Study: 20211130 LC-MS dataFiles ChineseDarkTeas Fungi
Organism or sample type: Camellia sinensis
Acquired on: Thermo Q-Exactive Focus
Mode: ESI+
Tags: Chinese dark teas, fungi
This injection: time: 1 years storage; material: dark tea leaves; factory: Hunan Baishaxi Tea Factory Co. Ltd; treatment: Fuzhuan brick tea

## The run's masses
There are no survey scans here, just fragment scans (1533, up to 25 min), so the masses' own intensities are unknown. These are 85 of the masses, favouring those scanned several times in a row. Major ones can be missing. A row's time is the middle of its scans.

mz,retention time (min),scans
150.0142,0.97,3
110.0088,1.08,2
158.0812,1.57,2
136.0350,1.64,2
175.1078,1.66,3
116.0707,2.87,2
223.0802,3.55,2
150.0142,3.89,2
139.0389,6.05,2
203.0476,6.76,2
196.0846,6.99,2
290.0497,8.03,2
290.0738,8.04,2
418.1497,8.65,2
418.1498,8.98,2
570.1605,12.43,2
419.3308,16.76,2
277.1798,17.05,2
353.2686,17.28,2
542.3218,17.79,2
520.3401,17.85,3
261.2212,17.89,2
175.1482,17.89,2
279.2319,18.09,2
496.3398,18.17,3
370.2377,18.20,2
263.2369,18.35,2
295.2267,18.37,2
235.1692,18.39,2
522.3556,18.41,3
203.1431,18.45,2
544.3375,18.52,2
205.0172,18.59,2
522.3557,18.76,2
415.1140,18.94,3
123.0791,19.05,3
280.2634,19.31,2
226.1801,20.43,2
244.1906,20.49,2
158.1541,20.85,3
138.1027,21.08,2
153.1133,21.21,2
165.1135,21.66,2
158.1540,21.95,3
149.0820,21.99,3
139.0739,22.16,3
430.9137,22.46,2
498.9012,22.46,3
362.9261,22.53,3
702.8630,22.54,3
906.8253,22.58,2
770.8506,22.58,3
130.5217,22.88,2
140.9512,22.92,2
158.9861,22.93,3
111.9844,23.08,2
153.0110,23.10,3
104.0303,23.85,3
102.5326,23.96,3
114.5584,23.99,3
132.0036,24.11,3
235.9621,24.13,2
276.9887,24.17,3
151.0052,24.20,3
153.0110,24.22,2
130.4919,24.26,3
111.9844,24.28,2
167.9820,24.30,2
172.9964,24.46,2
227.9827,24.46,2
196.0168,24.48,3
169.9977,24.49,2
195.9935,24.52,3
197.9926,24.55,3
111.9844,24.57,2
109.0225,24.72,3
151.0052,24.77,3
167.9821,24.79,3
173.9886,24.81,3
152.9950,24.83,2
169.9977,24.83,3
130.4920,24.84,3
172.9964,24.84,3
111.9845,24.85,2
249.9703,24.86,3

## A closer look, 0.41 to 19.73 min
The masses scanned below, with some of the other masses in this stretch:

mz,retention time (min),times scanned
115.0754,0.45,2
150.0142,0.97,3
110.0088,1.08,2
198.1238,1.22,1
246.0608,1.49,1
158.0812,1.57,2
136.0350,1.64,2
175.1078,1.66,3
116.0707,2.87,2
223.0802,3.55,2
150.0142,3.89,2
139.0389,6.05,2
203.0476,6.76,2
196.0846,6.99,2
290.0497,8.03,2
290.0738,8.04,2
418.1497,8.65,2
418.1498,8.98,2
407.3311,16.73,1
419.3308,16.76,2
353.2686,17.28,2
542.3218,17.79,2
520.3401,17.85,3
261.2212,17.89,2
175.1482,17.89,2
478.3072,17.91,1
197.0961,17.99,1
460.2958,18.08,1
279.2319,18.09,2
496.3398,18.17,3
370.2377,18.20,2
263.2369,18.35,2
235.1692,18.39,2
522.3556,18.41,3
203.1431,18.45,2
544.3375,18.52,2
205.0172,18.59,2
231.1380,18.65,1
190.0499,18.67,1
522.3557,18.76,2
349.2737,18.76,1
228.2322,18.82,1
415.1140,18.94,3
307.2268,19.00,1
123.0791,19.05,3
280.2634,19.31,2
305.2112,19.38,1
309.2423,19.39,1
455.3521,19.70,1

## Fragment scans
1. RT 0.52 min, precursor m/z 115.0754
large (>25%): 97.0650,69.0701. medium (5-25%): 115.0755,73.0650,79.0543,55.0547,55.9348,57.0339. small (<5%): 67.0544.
C6H11O2+; most likely C6H10O2 as [M+H]+. No structure assigned. Estimated probability 0.95.
Candidates for C6H10O2 [M+H]+, with the chance of each:
- Hexane-2,5-dione, CC(=O)CCC(C)=O 0.16
- 5-Hexanolide, CC1CCCC(=O)O1 0.07
- Adipaldehyde, O=CCCCCC=O 0.06
- 2-hydroxycyclohexan-1-one, O=C1CCCCC1O 0.06
- 3-hexenoic acid, CCC=CCC(=O)O 0.05
- not listed 0.60
Fragment ions:
- m/z 55.0547 C4H7+ (loss of C2H4O2)
- m/z 57.0339 C3H5O+ (loss of C3H6O)
- m/z 67.0544 C5H7+ (loss of CH4O2)
- m/z 69.0701 C5H9+ (loss of CH2O2)
- m/z 73.0650 C4H9O+ (loss of C2H2O)
- m/z 79.0543 C6H7+ (loss of 2 H2O)
- m/z 97.0650 C6H9O+ (loss of H2O)
- m/z 115.0755 C6H11O2+ (precursor)

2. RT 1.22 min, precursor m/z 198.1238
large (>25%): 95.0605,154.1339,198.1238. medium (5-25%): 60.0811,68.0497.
Ion formula C9H16N3O2+; adduct and structure open. Estimated probability 1.00. Likely class: Carboxylic acids and derivatives.
Fragment ions:
- m/z 60.0811 C3H10N+ (loss of C6H6N2O2)
- m/z 68.0497 C4H6N+ (loss of C5H10N2O2)
- m/z 95.0605 C5H7N2+ (loss of C4H9NO2)
- m/z 154.1339 C8H16N3+ (loss of CO2)
- m/z 198.1238 C9H16N3O2+ (precursor)

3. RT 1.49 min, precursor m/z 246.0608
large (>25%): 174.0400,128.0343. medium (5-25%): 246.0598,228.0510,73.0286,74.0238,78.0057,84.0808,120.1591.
Ion formula C9H12NO7+; adduct and structure open. Estimated probability 0.99.
Fragment ions:
- m/z 73.0286 C3H5O2+ (loss of C6H7NO5)
- m/z 74.0238 C2H4NO2+ (loss of C7H8O5)
- m/z 84.0808 C5H10N+ (loss of C4H2O7)
- m/z 128.0343 C5H6NO3+ (loss of C4H6O4)
- m/z 174.0400 C6H8NO5+ (loss of C3H4O2)
- m/z 228.0510 C9H10NO6+ (loss of H2O)
- m/z 246.0598 C9H12NO7+ (precursor)

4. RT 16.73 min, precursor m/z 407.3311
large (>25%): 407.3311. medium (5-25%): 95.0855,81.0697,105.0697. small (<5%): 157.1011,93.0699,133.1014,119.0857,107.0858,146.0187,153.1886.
Best ion formula, uncertain: C29H43O+. Estimated probability 0.75.
Fragment ions:
- m/z 81.0697 C6H9+
- m/z 93.0699 C7H9+
- m/z 95.0855 C7H11+
- m/z 105.0697 C8H9+
- m/z 107.0858 C8H11+
- m/z 119.0857 C9H11+
- m/z 133.1014 C10H13+
- m/z 157.1011 C12H13+
- m/z 407.3311 C29H43O+ (precursor)

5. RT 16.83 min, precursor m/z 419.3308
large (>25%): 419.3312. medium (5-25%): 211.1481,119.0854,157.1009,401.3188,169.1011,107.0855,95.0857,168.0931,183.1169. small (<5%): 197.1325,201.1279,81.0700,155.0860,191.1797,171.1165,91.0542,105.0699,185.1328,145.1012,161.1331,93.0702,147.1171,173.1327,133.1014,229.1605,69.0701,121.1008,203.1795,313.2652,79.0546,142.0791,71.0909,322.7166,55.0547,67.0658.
Ion formula C30H43O+; adduct and structure open. Estimated probability 1.00.
Fragment ions:
- m/z 55.0547 C4H7+
- m/z 69.0701 C5H9+
- m/z 79.0546 C6H7+
- m/z 81.0700 C6H9+
- m/z 91.0542 C7H7+
- m/z 93.0702 C7H9+
- m/z 95.0857 C7H11+
- m/z 105.0699 C8H9+
- m/z 107.0855 C8H11+
- m/z 119.0854 C9H11+
- m/z 121.1008 C9H13+
- m/z 133.1014 C10H13+
- m/z 145.1012 C11H13+
- m/z 147.1171 C11H15+
- m/z 155.0860 C12H11+
- m/z 157.1009 C12H13+
- m/z 161.1331 C12H17+
- m/z 168.0931 C13H12+•
- m/z 169.1011 C13H13+
- m/z 171.1165 C13H15+
- m/z 173.1327 C13H17+
- m/z 183.1169 C14H15+
- m/z 185.1328 C14H17+
- m/z 191.1797 C14H23+
- m/z 197.1325 C15H17+
- m/z 201.1279 C14H17O+
- m/z 203.1795 C15H23+
- m/z 211.1481 C16H19+
- m/z 419.3312 C30H43O+ (precursor)

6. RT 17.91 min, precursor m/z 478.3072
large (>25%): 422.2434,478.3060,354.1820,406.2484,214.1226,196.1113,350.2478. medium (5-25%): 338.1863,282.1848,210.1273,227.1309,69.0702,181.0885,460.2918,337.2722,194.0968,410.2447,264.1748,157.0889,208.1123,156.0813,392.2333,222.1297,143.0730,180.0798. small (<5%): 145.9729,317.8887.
C29H40N3O3+; most likely C29H39N3O3 as [M+H]+. No structure assigned. Estimated probability 0.97.
Fragment ions:
- m/z 69.0702 C5H9+
- m/z 156.0813 C11H10N+
- m/z 181.0885 C13H11N+•
- m/z 194.0968 C14H12N+
- m/z 196.1113 C14H14N+
- m/z 208.1123 C15H14N+
- m/z 210.1273 C15H16N+
- m/z 214.1226 C14H16NO+
- m/z 227.1309 C15H17NO+•
- m/z 264.1748 C19H22N+
- m/z 282.1848 C19H24NO+ (loss of C10H16N2O2)
- m/z 337.2722 C19H35N3O2+•
- m/z 338.1863 C20H24N3O2+ (loss of C9H16O)
- m/z 350.2478 C24H32NO+ (loss of C5H8N2O2)
- m/z 354.1820 C20H24N3O3+ (loss of C9H16)
- m/z 392.2333 C24H30N3O2+ (loss of C5H10O)
- m/z 406.2484 C25H32N3O2+ (loss of C4H8O)
- m/z 410.2447 C24H32N3O3+ (loss of C5H8)
- m/z 422.2434 C25H32N3O3+ (loss of C4H8)
- m/z 478.3060 C29H40N3O3+ (precursor)

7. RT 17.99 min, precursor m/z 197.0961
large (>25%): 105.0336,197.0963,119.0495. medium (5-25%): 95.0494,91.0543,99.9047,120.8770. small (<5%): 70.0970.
C14H13O+; most likely C14H12O as [M+H]+. No structure assigned. Estimated probability 0.96. Likely class: Benzene and substituted derivatives.
Candidates for C14H12O [M+H]+, with the chance of each:
- 4-Methylbenzophenone, Cc1ccc(C(=O)c2ccccc2)cc1 0.48
- (3-methylphenyl)-phenylmethanone, Cc1cccc(C(=O)c2ccccc2)c1 0.05
- (6-methylidenecyclohexa-2,4-dien-1-ylidene)-phenylmethanol, C=c1ccccc1=C(O)c1ccccc1 0.03
- not listed 0.44
Fragment ions:
- m/z 91.0543 C7H7+ (loss of C7H6O)
- m/z 95.0494 C6H7O+ (loss of C8H6)
- m/z 105.0336 C7H5O+ (loss of C7H8)
- m/z 119.0495 C8H7O+ (loss of C6H6)
- m/z 197.0963 C14H13O+ (precursor)

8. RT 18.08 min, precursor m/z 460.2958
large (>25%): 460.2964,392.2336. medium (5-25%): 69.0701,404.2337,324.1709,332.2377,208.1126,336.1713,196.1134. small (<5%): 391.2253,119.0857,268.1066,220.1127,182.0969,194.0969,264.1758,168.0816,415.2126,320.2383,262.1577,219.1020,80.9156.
C29H38N3O2+; most likely C29H37N3O2 as [M+H]+. No structure assigned. Estimated probability 0.98.
Candidates for C29H37N3O2 [M+H]+, with the chance of each:
- C=CC(C)(C)c1[nH]c2c(C=CC(=C)C)cc(CC=C(C)C)cc2c1CC1N=C(O)C(C)N=C1O (in silico) 0.07
- C=CC(C)(C)c1[nH]c2c(C=CC(=C)C)c(CC=C(C)C)ccc2c1CC1NC(=O)C(C)NC1=O (in silico) 0.05
- C=CC(C)(C)c1[nH]c2ccc(C=CC(=C)C)c(CC=C(C)C)c2c1CC1NC(=O)C(C)NC1=O (in silico) 0.03
- not listed 0.85
Fragment ions:
- m/z 69.0701 C5H9+
- m/z 119.0857 C9H11+
- m/z 168.0816 C12H10N+
- m/z 182.0969 C13H12N+
- m/z 194.0969 C14H12N+
- m/z 208.1126 C15H14N+
- m/z 220.1127 C16H14N+
- m/z 264.1758 C19H22N+ (loss of C10H16N2O2)
- m/z 320.2383 C23H30N+ (loss of C6H8N2O2)
- m/z 324.1709 C19H22N3O2+ (loss of C10H16)
- m/z 332.2377 C24H30N+ (loss of C5H8N2O2)
- m/z 336.1713 C20H22N3O2+ (loss of C9H16)
- m/z 391.2253 C24H29N3O2+•
- m/z 392.2336 C24H30N3O2+ (loss of C5H8)
- m/z 404.2337 C25H30N3O2+ (loss of C4H8)
- m/z 460.2964 C29H38N3O2+ (precursor)

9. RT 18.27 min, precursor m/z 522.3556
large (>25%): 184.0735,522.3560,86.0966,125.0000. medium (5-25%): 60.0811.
Ion formula C26H53NO7P+; adduct and structure open. Estimated probability 1.00. Likely class: Glycerophospholipids.
Fragment ions:
- m/z 60.0811 C3H10N+
- m/z 86.0966 C5H12N+
- m/z 125.0000 C2H6O4P+
- m/z 184.0735 C5H15NO4P+
- m/z 522.3560 C26H53NO7P+ (precursor)

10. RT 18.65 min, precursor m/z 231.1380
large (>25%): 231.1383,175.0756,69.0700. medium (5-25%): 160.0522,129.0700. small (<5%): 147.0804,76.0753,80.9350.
Ion formula C15H19O2+; adduct and structure open. Estimated probability 1.00.
Fragment ions:
- m/z 69.0700 C5H9+ (loss of C10H10O2)
- m/z 129.0700 C10H9+ (loss of C5H10O2)
- m/z 147.0804 C10H11O+ (loss of C5H8O)
- m/z 160.0522 C10H8O2+•
- m/z 175.0756 C11H11O2+ (loss of C4H8)
- m/z 231.1383 C15H19O2+ (precursor)

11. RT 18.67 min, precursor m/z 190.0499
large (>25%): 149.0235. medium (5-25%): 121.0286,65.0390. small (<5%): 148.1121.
Ion formula C10H8NO3+; adduct and structure open. Estimated probability 0.99.
Fragment ions:
- m/z 65.0390 C5H5+ (loss of C5H3NO3)
- m/z 121.0286 C7H5O2+ (loss of C3H3NO)
- m/z 149.0235 C8H5O3+ (loss of C2H3N)

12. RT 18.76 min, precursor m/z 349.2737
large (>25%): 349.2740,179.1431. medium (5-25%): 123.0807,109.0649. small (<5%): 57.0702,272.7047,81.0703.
Ion formula C22H37O3+; adduct and structure open. Estimated probability 1.00.
Fragment ions:
- m/z 57.0702 C4H9+
- m/z 81.0703 C6H9+
- m/z 109.0649 C7H9O+
- m/z 123.0807 C8H11O+
- m/z 179.1431 C12H19O+ (loss of C10H18O2)
- m/z 349.2740 C22H37O3+ (precursor)

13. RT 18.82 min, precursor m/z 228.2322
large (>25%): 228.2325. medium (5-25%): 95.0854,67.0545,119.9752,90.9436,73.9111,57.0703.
Ion formula C14H30NO+; adduct and structure open. Estimated probability 0.99.
Fragment ions:
- m/z 57.0703 C4H9+ (loss of C10H21NO)
- m/z 67.0545 C5H7+
- m/z 95.0854 C7H11+
- m/z 228.2325 C14H30NO+ (precursor)

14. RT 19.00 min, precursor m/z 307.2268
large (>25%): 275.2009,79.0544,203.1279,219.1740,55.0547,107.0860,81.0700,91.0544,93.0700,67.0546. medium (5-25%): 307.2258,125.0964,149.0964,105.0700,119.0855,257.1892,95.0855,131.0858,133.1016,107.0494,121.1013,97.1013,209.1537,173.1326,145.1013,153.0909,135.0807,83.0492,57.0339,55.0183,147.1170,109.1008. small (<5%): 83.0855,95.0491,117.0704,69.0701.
Ion formula C19H31O3+; adduct and structure open. Estimated probability 1.00.
Fragment ions:
- m/z 55.0183 C3H3O+
- m/z 55.0547 C4H7+
- m/z 57.0339 C3H5O+
- m/z 67.0546 C5H7+
- m/z 69.0701 C5H9+
- m/z 79.0544 C6H7+
- m/z 81.0700 C6H9+
- m/z 83.0492 C5H7O+
- m/z 83.0855 C6H11+
- m/z 91.0544 C7H7+
- m/z 93.0700 C7H9+
- m/z 95.0491 C6H7O+
- m/z 95.0855 C7H11+
- m/z 97.1013 C7H13+
- m/z 105.0700 C8H9+
- m/z 107.0494 C7H7O+
- m/z 107.0860 C8H11+
- m/z 109.1008 C8H13+ (loss of C11H18O3)
- m/z 117.0704 C9H9+ (loss of C10H22O3)
- m/z 119.0855 C9H11+ (loss of C10H20O3)
- m/z 121.1013 C9H13+ (loss of C10H18O3)
- m/z 125.0964 C8H13O+ (loss of C11H18O2)
- m/z 131.0858 C10H11+ (loss of C9H20O3)
- m/z 133.1016 C10H13+ (loss of C9H18O3)
- m/z 135.0807 C9H11O+ (loss of C10H20O2)
- m/z 145.1013 C11H13+ (loss of C8H18O3)
- m/z 147.1170 C11H15+ (loss of C8H16O3)
- m/z 149.0964 C10H13O+ (loss of C9H18O2)
- m/z 153.0909 C9H13O2+ (loss of C10H18O)
- m/z 173.1326 C13H17+ (loss of C6H14O3)
- m/z 209.1537 C13H21O2+ (loss of C6H10O)
- m/z 219.1740 C15H23O+ (loss of C4H8O2)
- m/z 275.2009 C18H27O2+ (loss of CH4O)
- m/z 307.2258 C19H31O3+ (precursor)

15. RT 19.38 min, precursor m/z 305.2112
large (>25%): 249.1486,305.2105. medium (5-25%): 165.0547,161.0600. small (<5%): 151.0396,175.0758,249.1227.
Ion formula C19H29O3+; adduct and structure open. Estimated probability 1.00.
Fragment ions:
- m/z 151.0396 C8H7O3+ (loss of C11H22)
- m/z 161.0600 C10H9O2+ (loss of C9H20O)
- m/z 165.0547 C9H9O3+ (loss of C10H20)
- m/z 175.0758 C11H11O2+ (loss of C8H18O)
- m/z 249.1486 C15H21O3+ (loss of C4H8)
- m/z 305.2105 C19H29O3+ (precursor)

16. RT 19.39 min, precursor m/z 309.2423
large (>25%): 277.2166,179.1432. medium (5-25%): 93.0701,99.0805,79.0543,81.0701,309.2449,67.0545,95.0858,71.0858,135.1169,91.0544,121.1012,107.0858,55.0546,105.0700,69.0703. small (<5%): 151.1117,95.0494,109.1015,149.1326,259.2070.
Ion formula C19H33O3+; adduct and structure open. Estimated probability 1.00. Likely class: Fatty Acyls.
Fragment ions:
- m/z 55.0546 C4H7+
- m/z 67.0545 C5H7+
- m/z 69.0703 C5H9+
- m/z 71.0858 C5H11+
- m/z 79.0543 C6H7+
- m/z 81.0701 C6H9+
- m/z 91.0544 C7H7+
- m/z 93.0701 C7H9+
- m/z 95.0494 C6H7O+
- m/z 95.0858 C7H11+
- m/z 99.0805 C6H11O+
- m/z 105.0700 C8H9+
- m/z 107.0858 C8H11+
- m/z 109.1015 C8H13+
- m/z 121.1012 C9H13+ (loss of C10H20O3)
- m/z 135.1169 C10H15+ (loss of C9H18O3)
- m/z 149.1326 C11H17+ (loss of C8H16O3)
- m/z 151.1117 C10H15O+ (loss of C9H18O2)
- m/z 179.1432 C12H19O+ (loss of C7H14O2)
- m/z 277.2166 C18H29O2+ (loss of CH4O)
- m/z 309.2449 C19H33O3+ (precursor)

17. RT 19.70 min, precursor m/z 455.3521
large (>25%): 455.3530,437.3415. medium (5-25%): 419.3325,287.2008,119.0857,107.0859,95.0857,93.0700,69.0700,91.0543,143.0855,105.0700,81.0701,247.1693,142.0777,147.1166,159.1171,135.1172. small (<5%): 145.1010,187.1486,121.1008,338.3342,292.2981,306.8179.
Ion formula C30H47O3+; adduct and structure open. Estimated probability 1.00. Likely class: Prenol lipids.
Fragment ions:
- m/z 69.0700 C5H9+
- m/z 81.0701 C6H9+
- m/z 91.0543 C7H7+
- m/z 93.0700 C7H9+
- m/z 95.0857 C7H11+
- m/z 105.0700 C8H9+
- m/z 107.0859 C8H11+
- m/z 119.0857 C9H11+
- m/z 121.1008 C9H13+
- m/z 135.1172 C10H15+
- m/z 142.0777 C11H10+•
- m/z 143.0855 C11H11+
- m/z 145.1010 C11H13+
- m/z 147.1166 C11H15+
- m/z 159.1171 C12H15+
- m/z 187.1486 C14H19+
- m/z 247.1693 C16H23O2+
- m/z 287.2008 C19H27O2+ (loss of C11H20O)
- m/z 419.3325 C30H43O+ (loss of 2 H2O)
- m/z 437.3415 C30H45O2+ (loss of H2O)
- m/z 455.3530 C30H47O3+ (precursor)

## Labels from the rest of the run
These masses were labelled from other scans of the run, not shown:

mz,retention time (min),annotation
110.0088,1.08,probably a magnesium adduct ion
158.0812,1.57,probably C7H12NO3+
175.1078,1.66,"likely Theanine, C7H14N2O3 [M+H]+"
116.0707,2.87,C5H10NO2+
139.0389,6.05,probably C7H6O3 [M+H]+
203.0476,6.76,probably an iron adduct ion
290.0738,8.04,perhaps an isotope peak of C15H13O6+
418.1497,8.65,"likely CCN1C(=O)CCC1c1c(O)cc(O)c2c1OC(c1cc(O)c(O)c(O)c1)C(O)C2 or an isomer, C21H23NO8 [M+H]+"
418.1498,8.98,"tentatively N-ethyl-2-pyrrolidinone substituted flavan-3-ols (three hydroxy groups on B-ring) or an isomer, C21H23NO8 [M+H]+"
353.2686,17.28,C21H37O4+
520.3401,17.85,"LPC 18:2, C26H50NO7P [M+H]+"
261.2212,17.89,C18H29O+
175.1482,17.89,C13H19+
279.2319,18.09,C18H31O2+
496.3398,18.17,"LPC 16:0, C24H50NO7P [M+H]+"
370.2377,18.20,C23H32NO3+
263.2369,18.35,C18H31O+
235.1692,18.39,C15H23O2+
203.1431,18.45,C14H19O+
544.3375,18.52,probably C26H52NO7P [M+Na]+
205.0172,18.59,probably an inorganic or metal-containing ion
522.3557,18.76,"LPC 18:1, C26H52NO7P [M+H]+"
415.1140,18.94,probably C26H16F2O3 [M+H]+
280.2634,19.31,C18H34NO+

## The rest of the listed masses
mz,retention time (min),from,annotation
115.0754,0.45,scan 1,probably C6H10O2 [M+H]+
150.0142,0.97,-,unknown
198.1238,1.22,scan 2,C9H16N3O2+
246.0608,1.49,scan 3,C9H12NO7+
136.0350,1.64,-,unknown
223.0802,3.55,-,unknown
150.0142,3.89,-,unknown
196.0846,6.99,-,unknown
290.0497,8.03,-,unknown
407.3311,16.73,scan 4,tentatively C29H43O+
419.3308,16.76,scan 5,C30H43O+
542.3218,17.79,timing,probably [M+Na]+ of the molecule that gives 520.3401 (LPC 18:2)
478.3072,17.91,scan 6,probably C29H39N3O3 [M+H]+
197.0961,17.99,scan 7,probably C14H12O [M+H]+
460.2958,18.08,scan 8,probably C29H37N3O2 [M+H]+
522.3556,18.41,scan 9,C26H53NO7P+
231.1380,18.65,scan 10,C15H19O2+
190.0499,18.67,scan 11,C10H8NO3+
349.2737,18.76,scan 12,C22H37O3+
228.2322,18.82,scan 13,C14H30NO+
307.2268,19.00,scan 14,C19H31O3+
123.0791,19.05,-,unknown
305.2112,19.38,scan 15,C19H29O3+
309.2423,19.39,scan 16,C19H33O3+
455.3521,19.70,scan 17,C30H47O3+

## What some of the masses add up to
- At 17.85 min, 2 masses probably come from one molecule, LPC 18:2 (C26H50NO7P): 520.3401 [M+H]+ and 542.3218 [M+Na]+.